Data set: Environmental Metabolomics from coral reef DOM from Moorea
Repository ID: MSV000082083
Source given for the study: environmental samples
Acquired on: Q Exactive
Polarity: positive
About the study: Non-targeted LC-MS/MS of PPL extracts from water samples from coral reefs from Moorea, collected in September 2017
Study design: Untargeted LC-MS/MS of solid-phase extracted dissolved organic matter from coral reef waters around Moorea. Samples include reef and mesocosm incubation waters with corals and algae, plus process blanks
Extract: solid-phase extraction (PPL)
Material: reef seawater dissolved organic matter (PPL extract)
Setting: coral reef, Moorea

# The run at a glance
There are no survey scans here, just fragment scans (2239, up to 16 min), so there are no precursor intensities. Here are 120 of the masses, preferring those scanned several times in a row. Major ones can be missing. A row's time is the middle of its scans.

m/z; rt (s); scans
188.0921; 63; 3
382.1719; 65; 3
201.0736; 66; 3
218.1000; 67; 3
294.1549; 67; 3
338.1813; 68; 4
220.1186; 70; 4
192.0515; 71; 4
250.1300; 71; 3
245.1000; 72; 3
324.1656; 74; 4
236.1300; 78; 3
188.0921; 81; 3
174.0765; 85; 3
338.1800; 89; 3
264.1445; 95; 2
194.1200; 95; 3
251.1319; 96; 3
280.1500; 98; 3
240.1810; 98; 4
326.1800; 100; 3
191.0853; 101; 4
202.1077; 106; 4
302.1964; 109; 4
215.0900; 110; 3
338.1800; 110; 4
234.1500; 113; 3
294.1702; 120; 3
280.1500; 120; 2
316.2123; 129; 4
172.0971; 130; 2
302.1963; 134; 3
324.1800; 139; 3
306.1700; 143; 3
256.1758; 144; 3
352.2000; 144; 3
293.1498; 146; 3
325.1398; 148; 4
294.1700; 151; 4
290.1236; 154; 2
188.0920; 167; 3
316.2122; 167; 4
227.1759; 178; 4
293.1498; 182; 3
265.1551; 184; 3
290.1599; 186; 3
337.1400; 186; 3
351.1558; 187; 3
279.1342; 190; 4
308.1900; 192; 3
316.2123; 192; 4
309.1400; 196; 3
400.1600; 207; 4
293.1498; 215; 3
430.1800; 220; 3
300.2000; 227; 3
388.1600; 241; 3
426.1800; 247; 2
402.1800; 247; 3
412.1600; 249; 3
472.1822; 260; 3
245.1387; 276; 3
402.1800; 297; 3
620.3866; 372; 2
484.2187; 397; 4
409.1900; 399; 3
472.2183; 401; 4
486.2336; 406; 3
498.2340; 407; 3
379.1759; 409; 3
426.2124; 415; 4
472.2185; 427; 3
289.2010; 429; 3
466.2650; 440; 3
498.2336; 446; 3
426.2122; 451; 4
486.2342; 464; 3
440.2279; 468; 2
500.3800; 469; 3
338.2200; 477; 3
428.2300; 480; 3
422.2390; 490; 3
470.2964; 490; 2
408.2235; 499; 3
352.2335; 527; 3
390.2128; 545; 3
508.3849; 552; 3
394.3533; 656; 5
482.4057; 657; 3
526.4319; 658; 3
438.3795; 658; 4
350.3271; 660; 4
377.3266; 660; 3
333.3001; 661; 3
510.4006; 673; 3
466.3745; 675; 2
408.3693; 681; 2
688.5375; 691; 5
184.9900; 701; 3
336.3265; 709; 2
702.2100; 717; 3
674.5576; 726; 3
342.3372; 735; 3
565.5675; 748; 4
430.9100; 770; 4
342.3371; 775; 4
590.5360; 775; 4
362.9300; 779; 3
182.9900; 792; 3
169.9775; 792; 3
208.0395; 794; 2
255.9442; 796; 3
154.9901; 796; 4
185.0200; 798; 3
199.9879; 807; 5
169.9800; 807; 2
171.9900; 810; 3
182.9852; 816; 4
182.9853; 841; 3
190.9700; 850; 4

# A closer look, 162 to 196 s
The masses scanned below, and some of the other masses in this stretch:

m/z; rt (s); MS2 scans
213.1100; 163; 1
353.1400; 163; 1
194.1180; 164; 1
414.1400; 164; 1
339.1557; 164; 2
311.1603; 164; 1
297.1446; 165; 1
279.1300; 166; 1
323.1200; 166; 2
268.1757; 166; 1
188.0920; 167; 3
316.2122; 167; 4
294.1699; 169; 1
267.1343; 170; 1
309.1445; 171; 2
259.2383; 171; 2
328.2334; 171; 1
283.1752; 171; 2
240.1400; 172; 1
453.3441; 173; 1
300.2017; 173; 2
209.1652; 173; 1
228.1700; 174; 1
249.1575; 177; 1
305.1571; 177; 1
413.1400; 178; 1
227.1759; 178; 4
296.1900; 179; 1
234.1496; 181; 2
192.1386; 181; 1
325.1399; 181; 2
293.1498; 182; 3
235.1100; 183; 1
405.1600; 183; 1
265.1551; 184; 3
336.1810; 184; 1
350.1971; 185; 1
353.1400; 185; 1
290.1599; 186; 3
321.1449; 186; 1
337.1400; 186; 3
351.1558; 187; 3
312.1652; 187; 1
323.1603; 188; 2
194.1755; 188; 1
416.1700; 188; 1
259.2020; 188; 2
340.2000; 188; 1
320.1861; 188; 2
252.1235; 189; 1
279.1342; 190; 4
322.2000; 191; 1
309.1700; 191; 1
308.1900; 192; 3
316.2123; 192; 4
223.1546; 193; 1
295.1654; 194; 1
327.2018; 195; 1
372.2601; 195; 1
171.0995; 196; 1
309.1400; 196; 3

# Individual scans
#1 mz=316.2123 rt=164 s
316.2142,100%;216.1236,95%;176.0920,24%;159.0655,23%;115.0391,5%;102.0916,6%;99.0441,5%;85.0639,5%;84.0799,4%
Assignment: Formula candidates: C16H30NO5+, score 0.82. Top candidate: [M+H]+ of C16H29NO5. Assuming C16H30NO5+: assigned ions: 216.1236 C10H18NO4+, 176.0920 C7H14NO4+, 159.0655 C7H11O4+, 115.0391 C5H7O3+, 102.0916 C5H12NO+, 99.0441 C5H7O2+, 85.0639 C5H9O+, 84.0799 C5H10N+. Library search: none.

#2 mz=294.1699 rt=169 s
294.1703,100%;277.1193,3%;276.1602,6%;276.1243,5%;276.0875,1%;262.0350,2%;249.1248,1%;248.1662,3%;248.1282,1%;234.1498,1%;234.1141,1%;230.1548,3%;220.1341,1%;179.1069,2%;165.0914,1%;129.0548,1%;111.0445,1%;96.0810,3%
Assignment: Composition C16H24NO4+; not identified further.
Peaks:
- 96.0810 = C6H10N+ (loss of C10H14O4)
- 111.0445 = C6H7O2+ (loss of C10H17NO2)
- 129.0548 = C6H9O3+ (loss of C10H15NO)
- 165.0914 = C10H13O2+ (loss of C6H11NO2)
- 179.1069 = C11H15O2+ (loss of C5H9NO2)
- 220.1341 = C13H18NO2+ (loss of C3H6O2)
- 230.1548 = C15H20NO+ (loss of CH2O2 + H2O)
- 234.1498 = C14H20NO2+ (loss of C2H4O2)
- 248.1282 = C14H18NO3+ (loss of C2H6O)
- 276.1602 = C16H22NO3+ (loss of H2O)
- 294.1703 = precursor

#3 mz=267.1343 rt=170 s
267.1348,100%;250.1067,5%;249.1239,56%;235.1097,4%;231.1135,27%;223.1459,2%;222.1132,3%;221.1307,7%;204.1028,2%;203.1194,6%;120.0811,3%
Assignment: C13H19N2O4+; most likely C13H18N2O4 as [M+H]+. No structure assigned.
Peaks:
- 120.0811 = C8H10N+ (loss of C5H9NO4)
- 204.1028 = C12H14NO2+ (loss of CH5NO2)
- 222.1132 = C12H16NO3+ (loss of CH3NO)
- 231.1135 = C13H15N2O2+ (loss of 2 H2O)
- 249.1239 = C13H17N2O3+ (loss of H2O)
- 267.1348 = precursor

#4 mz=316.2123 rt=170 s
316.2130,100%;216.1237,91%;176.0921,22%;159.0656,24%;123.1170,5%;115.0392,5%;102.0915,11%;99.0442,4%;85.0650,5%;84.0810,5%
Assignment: Tentatively COC(=O)CCC(=O)OCCN1C(C)(C)CC(O)CC1(C)C (C16H29NO5, [M+H]+).
Ranked candidates for C16H29NO5 [M+H]+:
- 0.66 COC(=O)CCC(=O)OCCN1C(C)(C)CC(O)CC1(C)C
- 0.06 C=C(CC(=O)OC)OOCCN1C(C)(C)CC(O)CC1(C)C
- 0.03 COC(=O)CCC(=O)OCCN1C(C)(C)CCC(O)C1(C)C
- 0.25 something else
Peaks:
- 84.0810 = C5H10N+
- 85.0650 = C5H9O+
- 99.0442 = C5H7O2+
- 102.0915 = C5H12NO+
- 115.0392 = C5H7O3+
- 123.1170 = C9H15+ (loss of C7H15NO5)
- 159.0656 = C7H11O4+ (loss of C9H19NO)
- 176.0921 = C7H14NO4+ (loss of C9H16O)
- 216.1237 = C10H18NO4+ (loss of C6H12O)
- 316.2130 = precursor

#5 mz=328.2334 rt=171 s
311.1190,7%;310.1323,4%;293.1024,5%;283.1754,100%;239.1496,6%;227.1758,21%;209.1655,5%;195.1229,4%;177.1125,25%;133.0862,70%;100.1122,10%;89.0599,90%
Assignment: C14H34NO7+; most likely C14H30O7 as [M+NH4]+. No structure assigned. Likely class: Organooxygen compounds.
Peaks:
- 89.0599 = C4H9O2+
- 133.0862 = C6H13O3+
- 177.1125 = C8H17O4+
- 195.1229 = C8H19O5+ (loss of C6H15NO2)
- 239.1496 = C10H23O6+ (loss of C4H11NO)
- 283.1754 = C12H27O7+ (loss of C2H7N)

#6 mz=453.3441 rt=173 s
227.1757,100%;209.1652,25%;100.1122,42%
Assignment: Composition C24H45N4O4+; not identified further.
Peaks:
- 100.1122 = C6H14N+
- 209.1652 = C12H21N2O+
- 227.1757 = C12H23N2O2+

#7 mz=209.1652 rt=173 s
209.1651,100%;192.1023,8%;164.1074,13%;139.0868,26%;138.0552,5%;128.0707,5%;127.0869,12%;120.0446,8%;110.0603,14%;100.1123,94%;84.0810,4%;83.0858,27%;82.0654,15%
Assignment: Composition C12H21N2O+; not identified further.
Peaks:
- 82.0654 = C5H8N+ (loss of C7H13NO)
- 83.0858 = C6H11+ (loss of C6H10N2O)
- 84.0810 = C5H10N+ (loss of C7H11NO)
- 100.1123 = C6H14N+ (loss of C6H7NO)
- 110.0603 = C6H8NO+ (loss of C6H13N)
- 127.0869 = C6H11N2O+ (loss of C6H10)
- 139.0868 = C7H11N2O+ (loss of C5H10)
- 164.1074 = C10H14NO+ (loss of C2H7N)
- 209.1651 = precursor

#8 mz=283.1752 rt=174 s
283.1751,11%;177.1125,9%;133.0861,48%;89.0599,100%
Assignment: [M+H]+ of Hexaethylene glycol (C12H26O7); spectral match. OCCOCCOCCOCCOCCOCCO. Class: Organic oxygen compounds > Organooxygen compounds.
Peaks:
- 89.0599 = C4H9O2+ (piece *CCOCCO)
- 133.0861 = C6H13O3+ (piece *CCOCCOCCO)
- 177.1125 = C8H17O4+ (piece *CCOCCOCCOCCO)
- 283.1751 = precursor

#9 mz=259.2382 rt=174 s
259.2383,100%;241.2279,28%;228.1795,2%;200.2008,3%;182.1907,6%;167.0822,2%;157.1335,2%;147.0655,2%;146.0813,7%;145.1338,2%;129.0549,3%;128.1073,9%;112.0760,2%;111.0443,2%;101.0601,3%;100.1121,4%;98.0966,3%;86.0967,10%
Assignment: C14H31N2O2+; most likely C14H30N2O2 as [M+H]+. No structure assigned. Likely class: Carboxylic acids and derivatives.
Peaks:
- 86.0967 = C5H12N+ (loss of C9H19NO2)
- 98.0966 = C6H12N+ (loss of C8H19NO2)
- 100.1121 = C6H14N+ (loss of C8H17NO2)
- 101.0601 = C5H9O2+ (loss of C9H22N2)
- 111.0443 = C6H7O2+
- 112.0760 = C6H10NO+
- 128.1073 = C7H14NO+ (loss of C7H17NO)
- 145.1338 = C7H17N2O+ (loss of C7H14O)
- 157.1335 = C8H17N2O+ (loss of C6H14O)
- 182.1907 = C12H24N+ (loss of C2H7NO2)
- 200.2008 = C12H26NO+ (loss of C2H5NO)
- 241.2279 = C14H29N2O+ (loss of H2O)
- 259.2383 = precursor

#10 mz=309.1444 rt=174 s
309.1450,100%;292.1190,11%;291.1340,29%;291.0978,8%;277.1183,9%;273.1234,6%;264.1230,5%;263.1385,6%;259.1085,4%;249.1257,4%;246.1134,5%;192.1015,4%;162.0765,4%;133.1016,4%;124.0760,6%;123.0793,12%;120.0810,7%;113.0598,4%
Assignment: Composition C15H21N2O5+; not identified further.
Peaks:
- 113.0598 = C6H9O2+ (loss of C9H12N2O3)
- 120.0810 = C8H10N+ (loss of C7H11NO5)
- 124.0760 = C7H10NO+ (loss of C8H11NO4)
- 133.1016 = C10H13+ (loss of C5H8N2O5)
- 162.0765 = C6H12NO4+ (loss of C9H9NO)
- 192.1015 = C11H14NO2+ (loss of C4H7NO3)
- 246.1134 = C14H16NO3+ (loss of CH5NO2)
- 259.1085 = C14H15N2O3+
- 263.1385 = C14H19N2O3+ (loss of CH2O2)
- 264.1230 = C14H18NO4+ (loss of CH3NO)
- 273.1234 = C15H17N2O3+ (loss of 2 H2O)
- 277.1183 = C14H17N2O4+ (loss of CH4O)
- 291.1340 = C15H19N2O4+ (loss of H2O)
- 292.1190 = C15H18NO5+ (loss of NH3)
- 309.1450 = precursor

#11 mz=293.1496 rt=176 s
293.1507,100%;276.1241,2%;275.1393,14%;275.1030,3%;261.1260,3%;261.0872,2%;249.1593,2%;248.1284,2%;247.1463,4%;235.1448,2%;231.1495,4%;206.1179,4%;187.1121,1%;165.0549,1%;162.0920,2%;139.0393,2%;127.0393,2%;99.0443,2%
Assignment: Best ion formula, uncertain: C15H21N2O4+.
Peaks:
- 99.0443 = C5H7O2+ (loss of C10H14N2O2)
- 127.0393 = C6H7O3+ (loss of C9H14N2O)
- 139.0393 = C7H7O3+ (loss of C8H14N2O)
- 162.0920 = C10H12NO+ (loss of C5H9NO3)
- 165.0549 = C9H9O3+ (loss of C6H12N2O)
- 187.1121 = C13H15O+ (loss of C2H6N2O3)
- 206.1179 = C12H16NO2+ (loss of C3H5NO2)
- 231.1495 = C14H19N2O+ (loss of CH2O3)
- 235.1448 = C13H19N2O2+ (loss of C2H2O2)
- 248.1284 = C14H18NO3+ (loss of CH3NO)
- 249.1593 = C14H21N2O2+ (loss of CO2)
- 275.1393 = C15H19N2O3+ (loss of H2O)
- 276.1241 = C15H18NO4+ (loss of NH3)
- 293.1507 = precursor

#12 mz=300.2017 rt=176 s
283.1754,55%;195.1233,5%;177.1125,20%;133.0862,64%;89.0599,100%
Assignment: Comes out with scan 8, and the two masses fit one molecule, C12H26O7, as [M+H]+ there and [M+NH4]+ here. [M+NH4]+ of C12H26O7: Hexaethylene glycol, OCCOCCOCCOCCOCCOCCO. Likely class: Organooxygen compounds.
Ranked candidates for C12H26O7 [M+NH4]+:
- 0.95 Hexaethylene glycol, OCCOCCOCCOCCOCCOCCO
- 0.05 something else
Peaks:
- 89.0599 = C4H9O2+ (piece *CCOCCO)
- 133.0862 = C6H13O3+ (piece *CCOCCOCCO)
- 195.1233 = C8H19O5+ (piece *OCCOCCOCCOCCO)
- 283.1754 = C12H27O7+ (loss of NH3)

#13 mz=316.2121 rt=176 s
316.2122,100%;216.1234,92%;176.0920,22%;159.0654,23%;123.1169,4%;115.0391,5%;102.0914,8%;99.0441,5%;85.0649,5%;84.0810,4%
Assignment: Tentatively COC(=O)CCC(=O)OCCN1C(C)(C)CC(O)CC1(C)C (C16H29NO5, [M+H]+).
Ranked candidates for C16H29NO5 [M+H]+:
- 0.66 COC(=O)CCC(=O)OCCN1C(C)(C)CC(O)CC1(C)C
- 0.06 C=C(CC(=O)OC)OOCCN1C(C)(C)CC(O)CC1(C)C
- 0.03 COC(=O)CCC(=O)OCCN1C(C)(C)CCC(O)C1(C)C
- 0.25 something else
Peaks:
- 84.0810 = C5H10N+
- 85.0649 = C5H9O+
- 99.0441 = C5H7O2+
- 102.0914 = C5H12NO+
- 115.0391 = C5H7O3+
- 123.1169 = C9H15+ (loss of C7H15NO5)
- 159.0654 = C7H11O4+ (loss of C9H19NO)
- 176.0920 = C7H14NO4+ (loss of C9H16O)
- 216.1234 = C10H18NO4+ (loss of C6H12O)
- 316.2122 = precursor

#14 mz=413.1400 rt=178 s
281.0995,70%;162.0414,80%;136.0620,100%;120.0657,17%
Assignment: Tentative: N6-Threonylcarbamoyladenosine (C15H20N6O8, [M+H]+), CC(O)C(NC(=O)Nc1ncnc2c1ncn2C1OC(CO)C(O)C1O)C(=O)O, or a close isomer. Class: Purine nucleosides.
Peaks:
- 120.0657 = C4H10NO3+
- 136.0620 = C5H6N5+
- 162.0414 = C6H4N5O+
- 281.0995 = C10H13N6O4+ (loss of C5H8O4)

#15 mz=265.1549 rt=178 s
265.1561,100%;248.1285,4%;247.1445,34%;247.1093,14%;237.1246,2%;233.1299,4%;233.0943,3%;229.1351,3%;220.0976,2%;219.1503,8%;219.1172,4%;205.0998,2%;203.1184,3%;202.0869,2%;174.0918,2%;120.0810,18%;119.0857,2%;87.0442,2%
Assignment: C14H21N2O3+; most likely C14H20N2O3 as [M+H]+. No structure assigned. Likely class: Carboxylic acids and derivatives.
Peaks:
- 87.0442 = C4H7O2+ (loss of C10H14N2O)
- 119.0857 = C9H11+ (loss of C5H10N2O3)
- 120.0810 = C8H10N+ (loss of C6H11NO3)
- 174.0918 = C11H12NO+ (loss of C3H9NO2)
- 202.0869 = C12H12NO2+
- 203.1184 = C12H15N2O+ (loss of C2H6O2)
- 219.1503 = C13H19N2O+ (loss of CH2O2)
- 220.0976 = C12H14NO3+ (loss of C2H7N)
- 237.1246 = C12H17N2O3+ (loss of C2H4)
- 247.1445 = C14H19N2O2+ (loss of H2O)
- 248.1285 = C14H18NO3+ (loss of NH3)
- 265.1561 = precursor

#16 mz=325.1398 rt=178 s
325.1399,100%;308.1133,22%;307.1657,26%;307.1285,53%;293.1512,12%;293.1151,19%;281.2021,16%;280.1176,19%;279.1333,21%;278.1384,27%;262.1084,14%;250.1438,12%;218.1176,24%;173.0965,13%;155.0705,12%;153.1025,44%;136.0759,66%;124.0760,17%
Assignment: Composition C15H21N2O6+; not identified further.
Peaks:
- 124.0760 = C7H10NO+
- 136.0759 = C8H10NO+ (loss of C7H11NO5)
- 153.1025 = C8H13N2O+ (loss of C7H8O5)
- 155.0705 = C8H11O3+ (loss of C7H10N2O3)
- 173.0965 = C12H13O+ (loss of C3H8N2O5)
- 218.1176 = C13H16NO2+ (loss of C2H5NO4)
- 250.1438 = C14H20NO3+ (loss of CHNO3)
- 262.1084 = C14H16NO4+ (loss of CH5NO2)
- 279.1333 = C14H19N2O4+ (loss of CH2O2)
- 280.1176 = C14H18NO5+ (loss of CH3NO)
- 307.1285 = C15H19N2O5+ (loss of H2O)
- 308.1133 = C15H18NO6+ (loss of NH3)
- 325.1399 = precursor

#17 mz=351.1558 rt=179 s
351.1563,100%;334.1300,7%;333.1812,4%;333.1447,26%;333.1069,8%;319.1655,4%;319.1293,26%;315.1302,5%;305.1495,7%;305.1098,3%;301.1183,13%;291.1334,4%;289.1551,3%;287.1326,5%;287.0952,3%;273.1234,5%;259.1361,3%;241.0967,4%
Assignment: Best ion formula, uncertain: C17H23N2O6+.
Peaks:
- 241.0967 = C14H13N2O2+
- 273.1234 = C15H17N2O3+ (loss of C2H6O3)
- 289.1551 = C16H21N2O3+ (loss of CH2O3)
- 291.1334 = C15H19N2O4+ (loss of C2H4O2)
- 301.1183 = C16H17N2O4+
- 305.1495 = C16H21N2O4+ (loss of CH2O2)
- 319.1293 = C16H19N2O5+ (loss of CH4O)
- 333.1447 = C17H21N2O5+ (loss of H2O)
- 334.1300 = C17H20NO6+ (loss of NH3)
- 351.1563 = precursor

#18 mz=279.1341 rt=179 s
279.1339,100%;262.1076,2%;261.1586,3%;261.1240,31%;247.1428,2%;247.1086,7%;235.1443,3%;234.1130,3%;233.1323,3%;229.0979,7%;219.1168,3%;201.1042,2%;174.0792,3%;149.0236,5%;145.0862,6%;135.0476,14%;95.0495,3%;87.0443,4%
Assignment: Composition C14H19N2O4+; not identified further.
Peaks:
- 87.0443 = C4H7O2+ (loss of C10H12N2O2)
- 95.0495 = C6H7O+ (loss of C8H12N2O3)
- 145.0862 = C7H13O3+ (loss of C7H6N2O)
- 149.0236 = C8H5O3+ (loss of C6H14N2O)
- 229.0979 = C13H13N2O2+
- 234.1130 = C13H16NO3+ (loss of CH3NO)
- 235.1443 = C13H19N2O2+ (loss of CO2)
- 247.1086 = C13H15N2O3+ (loss of CH4O)
- 261.1240 = C14H17N2O3+ (loss of H2O)
- 262.1076 = C14H16NO4+ (loss of NH3)
- 279.1339 = precursor

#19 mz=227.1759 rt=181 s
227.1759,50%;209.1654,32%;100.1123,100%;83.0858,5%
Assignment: Composition C12H23N2O2+; not identified further.
Peaks:
- 83.0858 = C6H11+ (loss of C6H12N2O2)
- 100.1123 = C6H14N+ (loss of C6H9NO2)
- 209.1654 = C12H21N2O+ (loss of H2O)
- 227.1759 = precursor

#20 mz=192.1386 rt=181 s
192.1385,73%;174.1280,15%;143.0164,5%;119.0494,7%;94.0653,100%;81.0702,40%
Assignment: C12H18NO+; most likely C12H17NO as [M+H]+. No structure assigned.
Peaks:
- 81.0702 = C6H9+ (loss of C6H9NO)
- 94.0653 = C6H8N+ (loss of C6H10O)
- 119.0494 = C8H7O+ (loss of C4H11N)
- 174.1280 = C12H16N+ (loss of H2O)
- 192.1385 = precursor

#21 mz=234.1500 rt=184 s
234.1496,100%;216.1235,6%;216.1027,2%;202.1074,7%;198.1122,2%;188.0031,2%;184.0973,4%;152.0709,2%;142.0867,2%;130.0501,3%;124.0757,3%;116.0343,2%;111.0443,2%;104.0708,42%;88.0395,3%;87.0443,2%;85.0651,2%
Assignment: Best ion formula, uncertain: C14H20NO2+.
Peaks:
- 85.0651 = C5H9O+ (loss of C9H11NO)
- 87.0443 = C4H7O2+ (loss of C10H13N)
- 88.0395 = C3H6NO2+ (loss of C11H14)
- 104.0708 = C4H10NO2+ (loss of C10H10)
- 111.0443 = C6H7O2+ (loss of C8H13N)
- 124.0757 = C7H10NO+ (loss of C7H10O)
- 142.0867 = C7H12NO2+ (loss of C7H8)
- 152.0709 = C8H10NO2+ (loss of C6H10)
- 234.1496 = precursor

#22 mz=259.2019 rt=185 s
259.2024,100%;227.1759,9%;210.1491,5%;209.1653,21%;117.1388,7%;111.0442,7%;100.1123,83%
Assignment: C13H27N2O3+; most likely C13H26N2O3 as [M+H]+. No structure assigned. Likely class: Fatty Acyls.
Ranked candidates for C13H26N2O3 [M+H]+:
- 0.45 methyl 6-(6-aminohexylamino)-6-oxohexanoate, COC(=O)CCCCC(=O)NCCCCCCN
- 0.18 7-(6-aminohexylamino)-7-oxoheptanoic acid, NCCCCCCNC(=O)CCCCCC(=O)O
- 0.37 something else
Peaks:
- 100.1123 = C6H14N+ (loss of C7H13NO3)
- 111.0442 = C6H7O2+
- 117.1388 = C6H17N2+ (loss of C7H10O3)
- 209.1653 = C12H21N2O+
- 210.1491 = C12H20NO2+
- 227.1759 = C12H23N2O2+ (loss of CH4O)
- 259.2024 = precursor

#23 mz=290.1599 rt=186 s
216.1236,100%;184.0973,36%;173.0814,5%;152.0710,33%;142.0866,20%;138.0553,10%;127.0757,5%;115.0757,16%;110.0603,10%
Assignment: Best ion formula, uncertain: C13H24NO6+.
Peaks:
- 110.0603 = C6H8NO+ (loss of C7H16O5)
- 115.0757 = C6H11O2+ (loss of C7H13NO4)
- 127.0757 = C7H11O2+ (loss of C6H13NO4)
- 138.0553 = C7H8NO2+
- 142.0866 = C7H12NO2+ (loss of C6H12O4)
- 152.0710 = C8H10NO2+
- 173.0814 = C8H13O4+ (loss of C5H11NO2)
- 184.0973 = C9H14NO3+ (loss of C4H10O3)
- 216.1236 = C10H18NO4+ (loss of C3H6O2)

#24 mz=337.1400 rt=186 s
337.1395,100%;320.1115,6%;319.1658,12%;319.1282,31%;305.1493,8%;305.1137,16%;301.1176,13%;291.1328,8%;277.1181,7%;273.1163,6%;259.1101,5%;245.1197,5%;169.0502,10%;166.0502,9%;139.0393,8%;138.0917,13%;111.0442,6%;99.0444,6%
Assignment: Composition C16H21N2O6+; not identified further. This scan alone may not settle the call.
Peaks:
- 99.0444 = C5H7O2+
- 111.0442 = C6H7O2+
- 138.0917 = C8H12NO+ (loss of C8H9NO5)
- 139.0393 = C7H7O3+ (loss of C9H14N2O3)
- 166.0502 = C8H8NO3+ (loss of C8H13NO3)
- 169.0502 = C8H9O4+ (loss of C8H12N2O2)
- 277.1181 = C14H17N2O4+ (loss of C2H4O2)
- 301.1176 = C16H17N2O4+ (loss of 2 H2O)
- 305.1137 = C15H17N2O5+ (loss of CH4O)
- 319.1282 = C16H19N2O5+ (loss of H2O)
- 337.1395 = precursor

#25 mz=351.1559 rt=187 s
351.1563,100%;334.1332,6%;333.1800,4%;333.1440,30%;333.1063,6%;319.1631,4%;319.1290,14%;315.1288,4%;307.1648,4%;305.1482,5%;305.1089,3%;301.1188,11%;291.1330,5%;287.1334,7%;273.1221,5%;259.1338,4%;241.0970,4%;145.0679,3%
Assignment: Best ion formula, uncertain: C17H23N2O6+.
Peaks:
- 241.0970 = C14H13N2O2+
- 259.1338 = C16H19O3+ (loss of CH4N2O3)
- 273.1221 = C12H19NO6+•
- 301.1188 = C16H17N2O4+
- 307.1648 = C16H23N2O4+ (loss of CO2)
- 319.1290 = C16H19N2O5+ (loss of CH4O)
- 333.1440 = C17H21N2O5+ (loss of H2O)
- 351.1563 = precursor

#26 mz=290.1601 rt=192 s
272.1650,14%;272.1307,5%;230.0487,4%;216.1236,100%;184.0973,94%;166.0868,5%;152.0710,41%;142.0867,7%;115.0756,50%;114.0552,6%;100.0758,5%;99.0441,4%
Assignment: Best ion formula, uncertain: C13H24NO6+.
Peaks:
- 99.0441 = C5H7O2+ (loss of C8H17NO4)
- 100.0758 = C5H10NO+ (loss of C8H14O5)
- 114.0552 = C5H8NO2+ (loss of C8H16O4)
- 115.0756 = C6H11O2+ (loss of C7H13NO4)
- 142.0867 = C7H12NO2+ (loss of C6H12O4)
- 152.0710 = C8H10NO2+
- 184.0973 = C9H14NO3+ (loss of C4H10O3)
- 216.1236 = C10H18NO4+ (loss of C3H6O2)

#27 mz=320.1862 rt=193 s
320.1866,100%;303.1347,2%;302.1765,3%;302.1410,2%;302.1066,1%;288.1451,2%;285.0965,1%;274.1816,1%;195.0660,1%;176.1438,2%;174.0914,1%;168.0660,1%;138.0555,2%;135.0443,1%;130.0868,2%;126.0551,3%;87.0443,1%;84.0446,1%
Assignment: Composition C18H26NO4+; not identified further. This scan alone may not settle the call.
Peaks:
- 84.0446 = C4H6NO+
- 87.0443 = C4H7O2+
- 126.0551 = C6H8NO2+ (loss of C12H18O2)
- 130.0868 = C6H12NO2+ (loss of C12H14O2)
- 135.0443 = C8H7O2+ (loss of C10H19NO2)
- 138.0555 = C7H8NO2+ (loss of C11H18O2)
- 168.0660 = C8H10NO3+ (loss of C10H16O)
- 174.0914 = C11H12NO+ (loss of C7H14O3)
- 176.1438 = C12H18N+ (loss of C6H8O4)
- 195.0660 = C10H11O4+ (loss of C8H15N)
- 274.1816 = C17H24NO2+ (loss of CH2O2)
- 302.1765 = C18H24NO3+ (loss of H2O)
- 320.1866 = precursor

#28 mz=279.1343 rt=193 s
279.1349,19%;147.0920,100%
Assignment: [M+H]+ of C14H18N2O4, probably alpha-ribazole, Cc1cc2ncn(C3OC(CO)C(O)C3O)c2cc1C. Likely class: Nucleoside and nucleotide analogues.
Ranked candidates for C14H18N2O4 [M+H]+:
- 0.81 alpha-ribazole, Cc1cc2ncn(C3OC(CO)C(O)C3O)c2cc1C
- 0.19 something else
Peaks:
- 147.0920 = C9H11N2+ (piece *n1cnc2cc(C)c(C)cc21)
- 279.1349 = precursor

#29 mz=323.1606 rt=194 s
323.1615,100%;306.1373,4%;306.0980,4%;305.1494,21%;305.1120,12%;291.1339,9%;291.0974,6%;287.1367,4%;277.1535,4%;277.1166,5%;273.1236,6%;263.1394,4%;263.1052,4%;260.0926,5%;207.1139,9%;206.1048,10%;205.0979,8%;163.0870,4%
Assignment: Best ion formula, uncertain: C16H23N2O5+.
Peaks:
- 163.0870 = C9H11N2O+ (loss of C7H12O4)
- 205.0979 = C11H13N2O2+ (loss of C5H10O3)
- 206.1048 = C11H14N2O2+•
- 207.1139 = C11H15N2O2+ (loss of C5H8O3)
- 260.0926 = C14H14NO4+
- 263.1394 = C14H19N2O3+ (loss of C2H4O2)
- 273.1236 = C15H17N2O3+
- 291.1339 = C15H19N2O4+ (loss of CH4O)
- 305.1494 = C16H21N2O4+ (loss of H2O)
- 323.1615 = precursor

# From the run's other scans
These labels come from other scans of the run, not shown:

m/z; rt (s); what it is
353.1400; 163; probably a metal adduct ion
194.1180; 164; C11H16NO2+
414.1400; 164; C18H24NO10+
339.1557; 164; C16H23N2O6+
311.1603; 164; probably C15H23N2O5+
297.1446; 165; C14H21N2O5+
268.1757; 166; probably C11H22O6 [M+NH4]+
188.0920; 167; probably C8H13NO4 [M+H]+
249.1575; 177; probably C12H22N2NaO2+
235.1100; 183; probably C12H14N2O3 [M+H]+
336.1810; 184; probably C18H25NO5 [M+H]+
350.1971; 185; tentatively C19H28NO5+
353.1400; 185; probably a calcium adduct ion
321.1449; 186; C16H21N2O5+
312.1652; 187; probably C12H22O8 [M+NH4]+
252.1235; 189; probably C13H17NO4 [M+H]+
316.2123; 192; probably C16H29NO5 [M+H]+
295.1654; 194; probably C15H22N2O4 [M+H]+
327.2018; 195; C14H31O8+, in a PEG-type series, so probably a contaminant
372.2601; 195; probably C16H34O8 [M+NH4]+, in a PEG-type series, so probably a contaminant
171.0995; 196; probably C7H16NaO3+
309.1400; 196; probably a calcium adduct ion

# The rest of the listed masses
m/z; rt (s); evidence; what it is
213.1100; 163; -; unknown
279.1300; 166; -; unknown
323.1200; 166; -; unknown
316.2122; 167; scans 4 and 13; tentatively COC(=O)CCC(=O)OCCN1C(C)(C)CC(O)CC1(C)C, C16H29NO5 [M+H]+, usually a lab contaminant
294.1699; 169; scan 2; C16H24NO4+
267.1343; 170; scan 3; probably C13H18N2O4 [M+H]+
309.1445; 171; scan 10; C15H21N2O5+
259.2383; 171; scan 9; probably C14H30N2O2 [M+H]+
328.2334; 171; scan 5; probably C14H30O7 [M+NH4]+, in a PEG-type series, so probably a contaminant
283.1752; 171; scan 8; putatively Hexaethylene glycol, C12H26O7 [M+H]+, usually a lab contaminant
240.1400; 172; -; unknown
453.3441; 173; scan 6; C24H45N4O4+
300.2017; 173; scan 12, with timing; probably [M+NH4]+ of the molecule that gives 283.1752 (putatively Hexaethylene glycol), usually a lab contaminant
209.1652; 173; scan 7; C12H21N2O+
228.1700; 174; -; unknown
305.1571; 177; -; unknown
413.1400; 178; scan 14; tentatively N6-Threonylcarbamoyladenosine or an isomer, C15H20N6O8 [M+H]+
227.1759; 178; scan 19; C12H23N2O2+
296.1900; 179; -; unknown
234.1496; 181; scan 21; tentatively C14H20NO2+
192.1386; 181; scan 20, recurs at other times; probably C12H17NO [M+H]+ (perhaps background, or a peak's tail)
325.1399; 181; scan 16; C15H21N2O6+
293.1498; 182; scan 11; tentatively C15H21N2O4+
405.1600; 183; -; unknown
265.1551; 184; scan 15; probably C14H20N2O3 [M+H]+
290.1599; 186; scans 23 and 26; tentatively C13H24NO6+
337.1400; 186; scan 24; probably C16H21N2O6+
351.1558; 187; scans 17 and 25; tentatively C17H23N2O6+
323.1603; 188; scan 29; tentatively C16H23N2O5+
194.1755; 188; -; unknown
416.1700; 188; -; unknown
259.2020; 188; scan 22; probably C13H26N2O3 [M+H]+
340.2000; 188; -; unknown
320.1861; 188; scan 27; probably C18H26NO4+
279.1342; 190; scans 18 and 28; likely alpha-ribazole, C14H18N2O4 [M+H]+
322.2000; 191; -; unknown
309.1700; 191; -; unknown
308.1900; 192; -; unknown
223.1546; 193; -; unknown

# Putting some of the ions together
- At 171 s, 2 masses probably come from one molecule, putatively Hexaethylene glycol (C12H26O7), usually a lab contaminant: 283.1752 [M+H]+ and 300.2017 [M+NH4]+.